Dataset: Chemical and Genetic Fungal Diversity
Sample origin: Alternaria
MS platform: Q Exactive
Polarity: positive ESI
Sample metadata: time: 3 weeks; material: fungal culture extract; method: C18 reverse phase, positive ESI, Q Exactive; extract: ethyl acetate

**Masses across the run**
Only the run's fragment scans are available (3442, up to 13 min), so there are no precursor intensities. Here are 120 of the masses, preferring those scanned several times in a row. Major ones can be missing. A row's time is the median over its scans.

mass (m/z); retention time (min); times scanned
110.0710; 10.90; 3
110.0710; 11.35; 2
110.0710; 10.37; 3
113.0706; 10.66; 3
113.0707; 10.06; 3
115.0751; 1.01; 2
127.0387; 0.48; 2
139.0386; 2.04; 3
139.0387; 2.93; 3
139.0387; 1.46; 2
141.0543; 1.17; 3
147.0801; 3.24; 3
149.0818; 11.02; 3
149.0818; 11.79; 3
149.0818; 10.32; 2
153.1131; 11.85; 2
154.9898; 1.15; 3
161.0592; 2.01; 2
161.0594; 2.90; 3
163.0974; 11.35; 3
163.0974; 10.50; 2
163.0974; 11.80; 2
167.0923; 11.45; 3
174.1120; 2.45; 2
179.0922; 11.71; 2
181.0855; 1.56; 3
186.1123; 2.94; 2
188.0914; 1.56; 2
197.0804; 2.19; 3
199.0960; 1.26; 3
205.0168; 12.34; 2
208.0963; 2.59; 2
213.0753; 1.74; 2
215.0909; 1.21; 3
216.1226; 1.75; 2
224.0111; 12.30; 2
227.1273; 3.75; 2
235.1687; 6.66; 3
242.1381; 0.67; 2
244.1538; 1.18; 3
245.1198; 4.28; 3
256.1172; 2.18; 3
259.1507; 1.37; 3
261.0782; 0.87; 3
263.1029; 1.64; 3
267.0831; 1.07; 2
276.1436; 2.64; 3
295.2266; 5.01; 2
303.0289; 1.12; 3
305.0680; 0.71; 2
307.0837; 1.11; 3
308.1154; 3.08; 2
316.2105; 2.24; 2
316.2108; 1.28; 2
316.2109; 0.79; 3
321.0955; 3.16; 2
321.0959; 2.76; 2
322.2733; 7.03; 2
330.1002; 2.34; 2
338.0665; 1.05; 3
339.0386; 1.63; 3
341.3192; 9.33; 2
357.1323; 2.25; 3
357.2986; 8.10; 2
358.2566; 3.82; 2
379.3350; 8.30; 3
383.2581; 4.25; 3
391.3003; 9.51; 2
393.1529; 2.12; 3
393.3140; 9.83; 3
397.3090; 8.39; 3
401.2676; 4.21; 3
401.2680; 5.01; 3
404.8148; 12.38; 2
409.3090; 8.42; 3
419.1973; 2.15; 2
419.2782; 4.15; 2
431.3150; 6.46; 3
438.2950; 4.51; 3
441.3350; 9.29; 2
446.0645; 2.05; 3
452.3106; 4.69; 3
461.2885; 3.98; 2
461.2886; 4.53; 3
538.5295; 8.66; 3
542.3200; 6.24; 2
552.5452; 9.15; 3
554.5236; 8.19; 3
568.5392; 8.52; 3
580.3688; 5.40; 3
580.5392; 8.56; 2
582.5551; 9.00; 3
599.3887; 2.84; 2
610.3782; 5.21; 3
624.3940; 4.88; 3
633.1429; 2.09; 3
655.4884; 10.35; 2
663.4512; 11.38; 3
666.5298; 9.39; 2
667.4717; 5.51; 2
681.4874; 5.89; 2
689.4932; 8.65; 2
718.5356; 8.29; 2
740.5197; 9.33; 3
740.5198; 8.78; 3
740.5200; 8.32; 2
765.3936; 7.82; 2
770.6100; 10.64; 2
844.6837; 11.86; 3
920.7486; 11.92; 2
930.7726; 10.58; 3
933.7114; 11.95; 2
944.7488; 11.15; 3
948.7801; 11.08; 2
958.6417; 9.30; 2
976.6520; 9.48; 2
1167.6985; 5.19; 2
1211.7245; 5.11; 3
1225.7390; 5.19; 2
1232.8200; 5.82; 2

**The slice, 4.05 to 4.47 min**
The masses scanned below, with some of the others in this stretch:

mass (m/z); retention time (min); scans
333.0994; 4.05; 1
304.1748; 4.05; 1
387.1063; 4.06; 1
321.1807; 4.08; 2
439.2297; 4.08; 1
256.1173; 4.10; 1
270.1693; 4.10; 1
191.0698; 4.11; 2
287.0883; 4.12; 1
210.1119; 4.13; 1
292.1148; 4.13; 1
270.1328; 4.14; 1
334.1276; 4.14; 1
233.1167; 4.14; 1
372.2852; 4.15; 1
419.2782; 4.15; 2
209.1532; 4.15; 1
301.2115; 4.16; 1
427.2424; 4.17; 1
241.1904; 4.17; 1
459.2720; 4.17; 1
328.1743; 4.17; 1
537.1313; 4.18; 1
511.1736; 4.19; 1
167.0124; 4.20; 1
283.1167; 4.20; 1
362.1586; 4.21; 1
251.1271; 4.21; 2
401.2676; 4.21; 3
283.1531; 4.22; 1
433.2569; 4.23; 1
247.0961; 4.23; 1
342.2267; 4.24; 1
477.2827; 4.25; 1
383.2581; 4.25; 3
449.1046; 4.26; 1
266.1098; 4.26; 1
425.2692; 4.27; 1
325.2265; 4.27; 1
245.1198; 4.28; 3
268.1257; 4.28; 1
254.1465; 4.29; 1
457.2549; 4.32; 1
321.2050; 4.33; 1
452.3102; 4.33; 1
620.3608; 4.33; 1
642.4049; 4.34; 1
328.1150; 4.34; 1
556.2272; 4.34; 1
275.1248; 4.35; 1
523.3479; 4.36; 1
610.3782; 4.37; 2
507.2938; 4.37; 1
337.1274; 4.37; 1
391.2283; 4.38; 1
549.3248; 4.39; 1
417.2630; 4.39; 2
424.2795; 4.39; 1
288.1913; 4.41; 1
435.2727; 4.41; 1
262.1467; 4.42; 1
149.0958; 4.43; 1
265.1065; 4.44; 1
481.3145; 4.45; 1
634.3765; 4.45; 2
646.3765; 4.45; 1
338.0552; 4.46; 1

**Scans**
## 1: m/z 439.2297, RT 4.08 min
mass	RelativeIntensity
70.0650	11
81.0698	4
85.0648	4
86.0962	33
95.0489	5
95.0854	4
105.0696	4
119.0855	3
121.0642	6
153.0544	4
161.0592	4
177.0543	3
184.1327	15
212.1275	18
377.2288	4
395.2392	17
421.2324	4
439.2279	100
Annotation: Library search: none. No confident formula. Mass differences fit CO2 to 395.2392. Low-mass fragments fit 153.0544 C8H9O3+, 121.0642 C8H9O+, 119.0855 C9H11+, 105.0696 C8H9+, 95.0854 C7H11+, 95.0489 C6H7O+, 86.0962 C5H12N+, 85.0648 C5H9O+, 81.0698 C6H9+, 70.0650 C4H8N+. Commonly read as 86.0962 (leucine or isoleucine immonium), 70.0650 (proline immonium), though other structures fit.

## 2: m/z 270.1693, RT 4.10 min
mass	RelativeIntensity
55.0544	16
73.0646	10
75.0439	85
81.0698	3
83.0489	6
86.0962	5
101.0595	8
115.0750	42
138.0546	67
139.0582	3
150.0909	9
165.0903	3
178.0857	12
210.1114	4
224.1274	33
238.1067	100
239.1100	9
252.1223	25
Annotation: Tentative composition C14H24NO4+. This scan alone may not settle the call. Estimated probability 0.89.
Peaks:
- 224.1274: C12H18NO3+ loss of C2H6O
- 150.0909: C9H12NO+
- 115.0750: C6H11O2+
- 101.0595: C5H9O2+
- 83.0489: C5H7O+
- 75.0439: C3H7O2+
- 73.0646: C4H9O+
- 55.0544: C4H7+

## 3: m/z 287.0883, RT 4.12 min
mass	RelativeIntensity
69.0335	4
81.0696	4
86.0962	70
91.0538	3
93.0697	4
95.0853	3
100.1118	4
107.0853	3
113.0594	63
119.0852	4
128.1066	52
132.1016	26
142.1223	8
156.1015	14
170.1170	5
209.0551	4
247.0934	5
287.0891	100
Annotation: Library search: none. No confident formula. Low-mass fragments fit 170.1170 C9H16NO2+, 156.1015 C8H14NO2+, 142.1223 C8H16NO+, 132.1016 C6H14NO2+, 128.1066 C7H14NO+, 119.0852 C9H11+, 113.0594 C6H9O2+, 100.1118 C6H14N+, 93.0697 C7H9+, 86.0962 C5H12N+, 81.0696 C6H9+, 69.0335 C4H5O+. Commonly read as 86.0962 (leucine or isoleucine immonium), though other structures fit.

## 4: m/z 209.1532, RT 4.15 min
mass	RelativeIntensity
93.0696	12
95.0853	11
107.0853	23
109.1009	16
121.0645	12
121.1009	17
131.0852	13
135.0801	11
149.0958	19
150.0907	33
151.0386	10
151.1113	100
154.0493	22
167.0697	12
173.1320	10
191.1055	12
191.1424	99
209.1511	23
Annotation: C13H21O2+; most likely C13H20O2 as [M+H]+. No structure assigned. Estimated probability 0.79.
Peaks:
- 209.1511: C13H21O2+ precursor
- 191.1424: C13H19O+ loss of H2O
- 173.1320: C13H17+ loss of 2 H2O
- 151.1113: C10H15O+ loss of C3H6O
- 149.0958: C10H13O+ loss of C3H8O
- 135.0801: C9H11O+ loss of C4H10O
- 131.0852: C10H11+
- 121.0645: C8H9O+ loss of C5H12O
- 109.1009: C8H13+
- 107.0853: C8H11+
- 95.0853: C7H11+
- 93.0696: C7H9+
Candidates for C13H20O2 [M+H]+, with the chance of each:
- 0.11 CC(=O)C=CC12OC1(C)CCCC2(C)C
- 0.06 3,3,5-trimethyl-4-[(E)-3-oxobut-1-enyl]cyclohexan-1-one, CC(=O)C=CC1C(C)CC(=O)CC1(C)C
- 0.83 something else

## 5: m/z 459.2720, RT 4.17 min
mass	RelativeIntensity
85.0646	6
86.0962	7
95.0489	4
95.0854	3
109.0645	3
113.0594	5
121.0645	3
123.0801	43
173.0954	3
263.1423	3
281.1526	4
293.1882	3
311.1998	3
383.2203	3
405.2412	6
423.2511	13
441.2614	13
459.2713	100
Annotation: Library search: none. Candidate ion formulas, none certain: C22H40ClN4O4+ 0.14. Mass differences fit H2O to 441.2614, 2 H2O to 423.2511, 3 H2O to 405.2412. Low-mass fragments fit 123.0801 C8H11O+, 121.0645 C8H9O+, 113.0594 C6H9O2+, 109.0645 C7H9O+, 95.0854 C7H11+, 95.0489 C6H7O+, 86.0962 C5H12N+, 85.0646 C5H9O+. Commonly read as 86.0962 (leucine or isoleucine immonium), though other structures fit.

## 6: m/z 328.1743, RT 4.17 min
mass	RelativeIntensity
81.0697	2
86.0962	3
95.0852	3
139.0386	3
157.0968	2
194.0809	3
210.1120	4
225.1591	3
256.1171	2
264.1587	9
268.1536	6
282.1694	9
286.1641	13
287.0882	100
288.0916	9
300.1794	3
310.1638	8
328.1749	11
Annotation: Tentative composition C16H26NO6+. Some main peaks are unassigned, so the spectrum may be mixed.

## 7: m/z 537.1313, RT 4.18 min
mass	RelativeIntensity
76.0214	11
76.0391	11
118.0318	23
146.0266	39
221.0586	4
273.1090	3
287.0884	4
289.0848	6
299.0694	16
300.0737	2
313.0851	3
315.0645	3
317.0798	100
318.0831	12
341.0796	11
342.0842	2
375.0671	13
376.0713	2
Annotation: Tentative composition C27H25N2O8S+. Estimated probability 0.51.
Peaks:
- 375.0671: C22H15O4S+
- 287.0884: C20H15S+
- 146.0266: C5H8NO2S+
- 118.0318: C4H8NOS+
- 76.0391: C2H6NO2+
- 76.0214: C2H6NS+

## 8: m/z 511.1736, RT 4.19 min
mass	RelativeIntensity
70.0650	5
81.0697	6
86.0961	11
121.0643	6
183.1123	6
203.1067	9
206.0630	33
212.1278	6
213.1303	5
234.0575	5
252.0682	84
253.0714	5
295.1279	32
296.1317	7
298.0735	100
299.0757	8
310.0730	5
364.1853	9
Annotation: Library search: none. Candidate ion formulas, none certain: C23H31N2O9S+ 0.20. Low-mass fragments fit 121.0643 C8H9O+, 86.0961 C5H12N+, 81.0697 C6H9+, 70.0650 C4H8N+.

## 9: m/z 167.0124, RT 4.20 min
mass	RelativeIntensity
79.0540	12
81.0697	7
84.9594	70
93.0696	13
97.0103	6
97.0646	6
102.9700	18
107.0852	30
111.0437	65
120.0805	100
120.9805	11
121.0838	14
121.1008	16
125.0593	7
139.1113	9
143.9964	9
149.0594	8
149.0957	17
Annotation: Likely calcium adduct ion: CaC5H7N2O2+. This scan alone may not settle the call. Estimated probability 0.74.

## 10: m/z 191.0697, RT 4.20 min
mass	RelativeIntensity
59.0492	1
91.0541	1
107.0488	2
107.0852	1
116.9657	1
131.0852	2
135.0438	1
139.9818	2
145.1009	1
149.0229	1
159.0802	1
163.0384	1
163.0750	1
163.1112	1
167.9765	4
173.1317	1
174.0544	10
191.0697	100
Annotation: Ion formula C11H11O3+; adduct and structure open. This scan alone may not settle the call.

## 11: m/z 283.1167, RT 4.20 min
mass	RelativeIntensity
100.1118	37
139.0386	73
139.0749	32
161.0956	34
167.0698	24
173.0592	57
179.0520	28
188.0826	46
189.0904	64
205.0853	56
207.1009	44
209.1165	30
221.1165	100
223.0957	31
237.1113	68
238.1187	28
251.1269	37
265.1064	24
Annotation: C14H19O6+; most likely C14H18O6 as [M+H]+. No structure assigned. Estimated probability 0.90.
Peaks:
- 265.1064: C14H17O5+ loss of H2O
- 238.1187: C13H18O4+•
- 237.1113: C13H17O4+ loss of CH2O2
- 223.0957: C12H15O4+ loss of C2H4O2
- 221.1165: C13H17O3+ loss of CH2O3
- 209.1165: C12H17O3+ loss of C2H2O3
- 207.1009: C12H15O3+ loss of C2H4O3
- 205.0853: C12H13O3+ loss of C2H6O3
- 189.0904: C12H13O2+ loss of C2H6O4
- 188.0826: C12H12O2+•
- 173.0592: C11H9O2+
- 167.0698: C9H11O3+
- 161.0956: C11H13O+
- 139.0749: C8H11O2+
- 139.0386: C7H7O3+

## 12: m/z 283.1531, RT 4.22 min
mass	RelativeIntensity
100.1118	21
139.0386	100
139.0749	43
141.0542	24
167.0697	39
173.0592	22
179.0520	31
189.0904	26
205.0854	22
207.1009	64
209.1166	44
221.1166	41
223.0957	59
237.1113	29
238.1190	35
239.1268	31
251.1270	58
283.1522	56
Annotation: Likely calcium adduct ion: CaC9H27N2O5+. Estimated probability 0.60.

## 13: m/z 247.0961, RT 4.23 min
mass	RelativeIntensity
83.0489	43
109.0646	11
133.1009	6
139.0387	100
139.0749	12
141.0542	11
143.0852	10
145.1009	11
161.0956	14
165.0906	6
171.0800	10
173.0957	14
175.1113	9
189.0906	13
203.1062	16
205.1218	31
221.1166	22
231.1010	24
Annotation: C14H15O4+; most likely C14H14O4 as [M+H]+. No structure assigned. Estimated probability 0.75.
Peaks:
- 203.1062: C13H15O2+ loss of CO2
- 189.0906: C12H13O2+ loss of C2H2O2
- 175.1113: C12H15O+ loss of C2O3
- 173.0957: C12H13O+ loss of C2H2O3
- 171.0800: C12H11O+ loss of C2H4O3
- 165.0906: C10H13O2+ loss of C4H2O2
- 161.0956: C11H13O+ loss of C3H2O3
- 145.1009: C11H13+
- 143.0852: C11H11+
- 141.0542: C7H9O3+
- 139.0749: C8H11O2+
- 139.0387: C7H7O3+
- 133.1009: C10H13+
- 109.0646: C7H9O+
- 83.0489: C5H7O+

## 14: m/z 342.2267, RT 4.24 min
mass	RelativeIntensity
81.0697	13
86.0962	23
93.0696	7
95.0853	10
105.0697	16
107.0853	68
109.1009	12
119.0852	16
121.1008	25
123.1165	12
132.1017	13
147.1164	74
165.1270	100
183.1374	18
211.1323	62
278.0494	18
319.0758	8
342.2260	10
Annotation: C18H32NO5+; most likely C18H31NO5 as [M+H]+. No structure assigned. Estimated probability 0.88. Class: Carboxylic acids and derivatives.
Peaks:
- 342.2260: C18H32NO5+ precursor
- 211.1323: C12H19O3+
- 183.1374: C11H19O2+
- 165.1270: C11H17O+
- 147.1164: C11H15+
- 132.1017: C6H14NO2+
- 123.1165: C9H15+
- 119.0852: C9H11+
- 109.1009: C8H13+
- 107.0853: C8H11+
- 105.0697: C8H9+
- 95.0853: C7H11+
- 93.0696: C7H9+
- 86.0962: C5H12N+
- 81.0697: C6H9+

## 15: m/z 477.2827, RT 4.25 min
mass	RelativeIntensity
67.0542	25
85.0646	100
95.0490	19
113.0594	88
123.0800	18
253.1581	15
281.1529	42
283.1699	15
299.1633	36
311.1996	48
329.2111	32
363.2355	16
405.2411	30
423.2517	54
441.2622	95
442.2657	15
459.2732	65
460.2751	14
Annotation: C27H41O7+; most likely C27H40O7 as [M+H]+. No structure assigned. Estimated probability 0.79.
Peaks:
- 459.2732: C27H39O6+ loss of H2O
- 441.2622: C27H37O5+ loss of 2 H2O
- 423.2517: C27H35O4+ loss of 3 H2O
- 405.2411: C27H33O3+
- 329.2111: C21H29O3+
- 311.1996: C21H27O2+
- 299.1633: C19H23O3+
- 253.1581: C18H21O+
- 123.0800: C8H11O+
- 113.0594: C6H9O2+
- 95.0490: C6H7O+
- 85.0646: C5H9O+
- 67.0542: C5H7+

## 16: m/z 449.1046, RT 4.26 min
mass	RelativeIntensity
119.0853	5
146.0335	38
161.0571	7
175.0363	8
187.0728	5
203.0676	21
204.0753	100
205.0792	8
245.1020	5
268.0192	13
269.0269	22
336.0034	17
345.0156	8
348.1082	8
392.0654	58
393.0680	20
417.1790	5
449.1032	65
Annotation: Tentative composition C20H26NaO6S2+. This scan alone may not settle the call. Estimated probability 0.71.
Peaks:
- 449.1032: C20H26NaO6S2+ precursor
- 269.0269: C10H14NaO3S2+
- 268.0192: C10H13NaO3S2+•
- 204.0753: C10H13NaO3+•
- 203.0676: C10H12NaO3+
- 187.0728: C10H12NaO2+
- 175.0363: C8H8NaO3+
- 161.0571: C8H10NaO2+
- 146.0335: C7H7NaO2+•
- 119.0853: C9H11+

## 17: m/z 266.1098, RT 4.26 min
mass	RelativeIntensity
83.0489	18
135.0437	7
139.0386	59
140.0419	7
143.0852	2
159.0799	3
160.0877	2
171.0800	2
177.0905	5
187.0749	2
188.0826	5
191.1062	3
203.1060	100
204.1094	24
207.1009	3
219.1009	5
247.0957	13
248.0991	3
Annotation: C14H17O5+; most likely C14H16O5 as [M+H]+. No structure assigned. What was isolated is the M+1 isotope of that ion. Estimated probability 0.80.

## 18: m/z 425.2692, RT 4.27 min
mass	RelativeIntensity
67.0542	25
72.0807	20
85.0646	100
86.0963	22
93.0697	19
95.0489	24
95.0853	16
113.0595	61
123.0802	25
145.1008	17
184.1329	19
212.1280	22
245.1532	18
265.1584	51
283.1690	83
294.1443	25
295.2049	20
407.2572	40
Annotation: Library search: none. No confident formula. Low-mass fragments fit 145.1008 C11H13+, 123.0802 C8H11O+, 113.0595 C6H9O2+, 95.0853 C7H11+, 95.0489 C6H7O+, 93.0697 C7H9+, 86.0963 C5H12N+, 85.0646 C5H9O+, 72.0807 C4H10N+, 67.0542 C5H7+. Commonly read as 86.0963 (leucine or isoleucine immonium), though other structures fit.

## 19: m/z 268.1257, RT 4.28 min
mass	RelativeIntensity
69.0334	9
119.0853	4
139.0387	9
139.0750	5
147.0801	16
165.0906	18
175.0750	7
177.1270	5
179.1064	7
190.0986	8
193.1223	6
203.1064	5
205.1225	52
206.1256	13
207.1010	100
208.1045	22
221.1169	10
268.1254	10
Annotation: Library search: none. No confident formula. Low-mass fragments fit 69.0334 C4H5O+.

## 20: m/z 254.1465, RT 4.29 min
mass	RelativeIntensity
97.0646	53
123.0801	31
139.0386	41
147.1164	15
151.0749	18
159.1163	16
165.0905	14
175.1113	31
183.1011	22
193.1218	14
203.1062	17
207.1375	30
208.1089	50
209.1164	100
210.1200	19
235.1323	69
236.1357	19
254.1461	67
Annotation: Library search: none. No confident formula. Low-mass fragments fit 97.0646 C6H9O+.

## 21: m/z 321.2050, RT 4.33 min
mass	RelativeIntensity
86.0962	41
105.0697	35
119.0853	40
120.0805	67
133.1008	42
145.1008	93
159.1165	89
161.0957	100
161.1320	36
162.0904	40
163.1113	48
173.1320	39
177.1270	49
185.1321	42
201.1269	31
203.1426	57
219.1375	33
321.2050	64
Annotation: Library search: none. No confident formula. Low-mass fragments fit 173.1320 C13H17+, 163.1113 C11H15O+, 161.1320 C12H17+, 159.1165 C12H15+, 145.1008 C11H13+, 133.1008 C10H13+, 120.0805 C8H10N+, 119.0853 C9H11+, 105.0697 C8H9+, 86.0962 C5H12N+. Commonly read as 120.0805 (phenylalanine immonium), 86.0962 (leucine or isoleucine immonium), though other structures fit.

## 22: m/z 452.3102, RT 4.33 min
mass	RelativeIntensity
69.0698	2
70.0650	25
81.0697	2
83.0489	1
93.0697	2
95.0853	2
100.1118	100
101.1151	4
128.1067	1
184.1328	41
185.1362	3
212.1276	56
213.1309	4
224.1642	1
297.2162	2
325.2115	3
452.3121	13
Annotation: C24H42N3O5+; most likely C24H41N3O5 as [M+H]+. No structure assigned. Estimated probability 0.81. Class: Peptidomimetics.
Peaks:
- 452.3121: C24H42N3O5+ precursor
- 212.1276: C11H18NO3+
- 184.1328: C10H18NO2+
- 100.1118: C6H14N+
- 70.0650: C4H8N+

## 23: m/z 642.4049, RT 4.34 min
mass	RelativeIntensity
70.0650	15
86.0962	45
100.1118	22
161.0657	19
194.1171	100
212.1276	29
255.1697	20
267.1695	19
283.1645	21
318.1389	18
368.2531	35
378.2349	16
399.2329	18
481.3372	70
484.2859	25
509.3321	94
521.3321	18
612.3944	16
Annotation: C31H56N5O9+; most likely C31H55N5O9 as [M+H]+. No structure assigned. This scan alone may not settle the call. Estimated probability 0.73.
Peaks:
- 612.3944: C30H54N5O8+ loss of CH2O
- 521.3321: C27H45N4O6+
- 509.3321: C26H45N4O6+
- 399.2329: C16H35N2O9+
- 368.2531: C19H34N3O4+
- 318.1389: C11H20N5O6+
- 283.1645: C14H23N2O4+
- 267.1695: C14H23N2O3+
- 255.1697: C13H23N2O3+
- 212.1276: C11H18NO3+
- 194.1171: C11H16NO2+
- 161.0657: C4H9N4O3+
- 100.1118: C6H14N+
- 86.0962: C5H12N+
- 70.0650: C4H8N+

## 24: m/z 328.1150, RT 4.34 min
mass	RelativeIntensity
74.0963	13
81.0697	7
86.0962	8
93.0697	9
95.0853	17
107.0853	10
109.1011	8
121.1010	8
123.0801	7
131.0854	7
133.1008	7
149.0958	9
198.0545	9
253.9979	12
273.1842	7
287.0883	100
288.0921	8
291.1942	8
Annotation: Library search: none. Candidate ion formulas, none certain: C11H23NO8P+ 0.16. Low-mass fragments fit 149.0958 C10H13O+, 133.1008 C10H13+, 131.0854 C10H11+, 123.0801 C8H11O+, 109.1011 C8H13+, 107.0853 C8H11+, 95.0853 C7H11+, 93.0697 C7H9+, 86.0962 C5H12N+, 81.0697 C6H9+, 74.0963 C4H12N+.

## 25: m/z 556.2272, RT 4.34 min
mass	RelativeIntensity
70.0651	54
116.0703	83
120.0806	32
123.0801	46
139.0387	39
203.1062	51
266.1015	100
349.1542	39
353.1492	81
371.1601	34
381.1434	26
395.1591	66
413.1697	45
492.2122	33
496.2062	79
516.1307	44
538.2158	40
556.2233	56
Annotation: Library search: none. Candidate ion formulas, none certain: C28H34N3O9+ 0.49. Mass differences fit H2O to 538.2158, C2H4O2 to 496.2062, CH2O2 + H2O to 492.2122, C8H13NO5 to 353.1492. Low-mass fragments fit 139.0387 C7H7O3+, 123.0801 C8H11O+, 120.0806 C8H10N+, 116.0703 C5H10NO2+, 70.0651 C4H8N+. Commonly read as 120.0806 (phenylalanine immonium), 70.0651 (proline immonium), though other structures fit.

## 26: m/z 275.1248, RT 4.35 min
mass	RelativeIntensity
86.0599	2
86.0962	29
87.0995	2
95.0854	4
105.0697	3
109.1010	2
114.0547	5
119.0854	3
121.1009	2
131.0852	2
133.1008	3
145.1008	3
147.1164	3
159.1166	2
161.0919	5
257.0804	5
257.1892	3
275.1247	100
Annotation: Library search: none. No confident formula. Low-mass fragments fit 161.0919 C6H13N2O3+, 159.1166 C12H15+, 147.1164 C11H15+, 145.1008 C11H13+, 133.1008 C10H13+, 131.0852 C10H11+, 119.0854 C9H11+, 114.0547 C5H8NO2+, 109.1010 C8H13+, 105.0697 C8H9+, 95.0854 C7H11+, 86.0962 C5H12N+, 86.0599 C4H8NO+. Commonly read as 86.0962 (leucine or isoleucine immonium), though other structures fit.

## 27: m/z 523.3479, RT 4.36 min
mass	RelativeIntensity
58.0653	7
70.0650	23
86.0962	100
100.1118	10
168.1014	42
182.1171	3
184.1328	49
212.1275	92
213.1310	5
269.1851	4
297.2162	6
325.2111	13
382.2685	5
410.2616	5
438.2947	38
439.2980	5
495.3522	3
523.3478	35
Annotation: C27H47N4O6+; most likely C27H46N4O6 as [M+H]+. No structure assigned. Estimated probability 0.97. Class: Peptidomimetics.
Peaks:
- 523.3478: C27H47N4O6+ precursor
- 438.2947: C23H40N3O5+ loss of C4H7NO
- 382.2685: C20H36N3O4+
- 325.2111: C17H29N2O4+
- 297.2162: C16H29N2O3+
- 269.1851: C14H25N2O3+
- 212.1275: C11H18NO3+
- 184.1328: C10H18NO2+
- 168.1014: C9H14NO2+
- 100.1118: C6H14N+
- 86.0962: C5H12N+
- 70.0650: C4H8N+
- 58.0653: C3H8N+

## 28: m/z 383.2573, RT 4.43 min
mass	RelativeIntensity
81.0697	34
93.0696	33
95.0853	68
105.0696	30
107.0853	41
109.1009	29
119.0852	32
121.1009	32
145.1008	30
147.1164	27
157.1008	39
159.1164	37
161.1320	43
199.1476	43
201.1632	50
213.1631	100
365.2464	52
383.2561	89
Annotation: Tentative composition C25H35O3+. Estimated probability 0.81.
Peaks:
- 383.2561: C25H35O3+ precursor
- 365.2464: C25H33O2+ loss of H2O
- 213.1631: C16H21+
- 201.1632: C15H21+
- 199.1476: C15H19+
- 161.1320: C12H17+
- 159.1164: C12H15+
- 157.1008: C12H13+
- 147.1164: C11H15+
- 145.1008: C11H13+
- 119.0852: C9H11+
- 109.1009: C8H13+
- 107.0853: C8H11+
- 105.0696: C8H9+
- 95.0853: C7H11+
- 93.0696: C7H9+
- 81.0697: C6H9+

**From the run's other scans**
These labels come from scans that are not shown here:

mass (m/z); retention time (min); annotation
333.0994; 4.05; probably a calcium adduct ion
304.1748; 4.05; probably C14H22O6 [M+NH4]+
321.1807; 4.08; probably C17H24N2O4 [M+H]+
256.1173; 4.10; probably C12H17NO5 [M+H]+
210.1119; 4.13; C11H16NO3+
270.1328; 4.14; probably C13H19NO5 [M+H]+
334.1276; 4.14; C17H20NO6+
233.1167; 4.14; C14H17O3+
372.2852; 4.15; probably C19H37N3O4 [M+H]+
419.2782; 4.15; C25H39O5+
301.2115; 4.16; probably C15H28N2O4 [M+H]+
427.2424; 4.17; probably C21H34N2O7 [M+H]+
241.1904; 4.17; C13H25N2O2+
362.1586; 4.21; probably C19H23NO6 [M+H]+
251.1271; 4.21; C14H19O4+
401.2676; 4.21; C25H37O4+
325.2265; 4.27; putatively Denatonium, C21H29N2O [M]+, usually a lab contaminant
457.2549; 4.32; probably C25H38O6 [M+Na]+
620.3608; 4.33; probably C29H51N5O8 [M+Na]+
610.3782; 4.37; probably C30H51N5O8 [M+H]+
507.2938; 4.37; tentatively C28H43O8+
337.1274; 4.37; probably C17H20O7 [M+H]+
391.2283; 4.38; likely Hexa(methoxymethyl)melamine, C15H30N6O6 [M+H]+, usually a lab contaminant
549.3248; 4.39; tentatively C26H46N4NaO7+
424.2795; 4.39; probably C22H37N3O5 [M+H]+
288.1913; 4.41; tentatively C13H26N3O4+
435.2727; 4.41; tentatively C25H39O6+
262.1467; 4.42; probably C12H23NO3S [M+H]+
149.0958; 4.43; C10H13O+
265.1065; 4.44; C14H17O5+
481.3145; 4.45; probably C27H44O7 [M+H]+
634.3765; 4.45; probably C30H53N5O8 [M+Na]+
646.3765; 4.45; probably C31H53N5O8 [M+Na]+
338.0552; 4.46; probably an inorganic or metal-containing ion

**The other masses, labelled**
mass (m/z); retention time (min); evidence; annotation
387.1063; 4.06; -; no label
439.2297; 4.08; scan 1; no label
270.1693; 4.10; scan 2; tentatively C14H24NO4+
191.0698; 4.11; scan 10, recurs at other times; probably C11H11O3+ (perhaps background, or a peak's tail)
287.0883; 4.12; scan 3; no label
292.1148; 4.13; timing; probably [M+Na]+ of the molecule that gives 270.1328 (C13H19NO5)
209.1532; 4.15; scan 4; probably C13H20O2 [M+H]+
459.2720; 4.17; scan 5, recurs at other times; no label (perhaps background, or a peak's tail)
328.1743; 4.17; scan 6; tentatively C16H26NO6+ (the spectrum may be mixed)
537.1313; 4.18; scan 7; tentatively C27H25N2O8S+
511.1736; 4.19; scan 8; no label
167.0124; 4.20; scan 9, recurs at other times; probably a calcium adduct ion (perhaps background, or a peak's tail)
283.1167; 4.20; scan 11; probably C14H18O6 [M+H]+
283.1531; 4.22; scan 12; probably a calcium adduct ion
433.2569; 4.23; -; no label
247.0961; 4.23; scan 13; probably C14H14O4 [M+H]+
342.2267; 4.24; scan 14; probably C18H31NO5 [M+H]+
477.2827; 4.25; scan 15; probably C27H40O7 [M+H]+
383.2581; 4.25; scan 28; tentatively C25H35O3+
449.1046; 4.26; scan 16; tentatively C20H26NaO6S2+
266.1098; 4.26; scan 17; perhaps an isotope peak of C14H17O5+
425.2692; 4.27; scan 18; no label
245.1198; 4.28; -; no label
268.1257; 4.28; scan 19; no label
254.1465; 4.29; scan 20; no label
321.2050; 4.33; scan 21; no label
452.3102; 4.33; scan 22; probably C24H41N3O5 [M+H]+
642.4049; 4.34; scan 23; probably C31H55N5O9 [M+H]+
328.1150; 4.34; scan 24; no label
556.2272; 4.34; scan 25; no label
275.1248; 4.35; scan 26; no label
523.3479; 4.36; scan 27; probably C27H46N4O6 [M+H]+
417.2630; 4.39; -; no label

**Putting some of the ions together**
- At 4.14 min, 2 masses probably come from one molecule, C13H19NO5: 270.1328 [M+H]+ and 292.1148 [M+Na]+.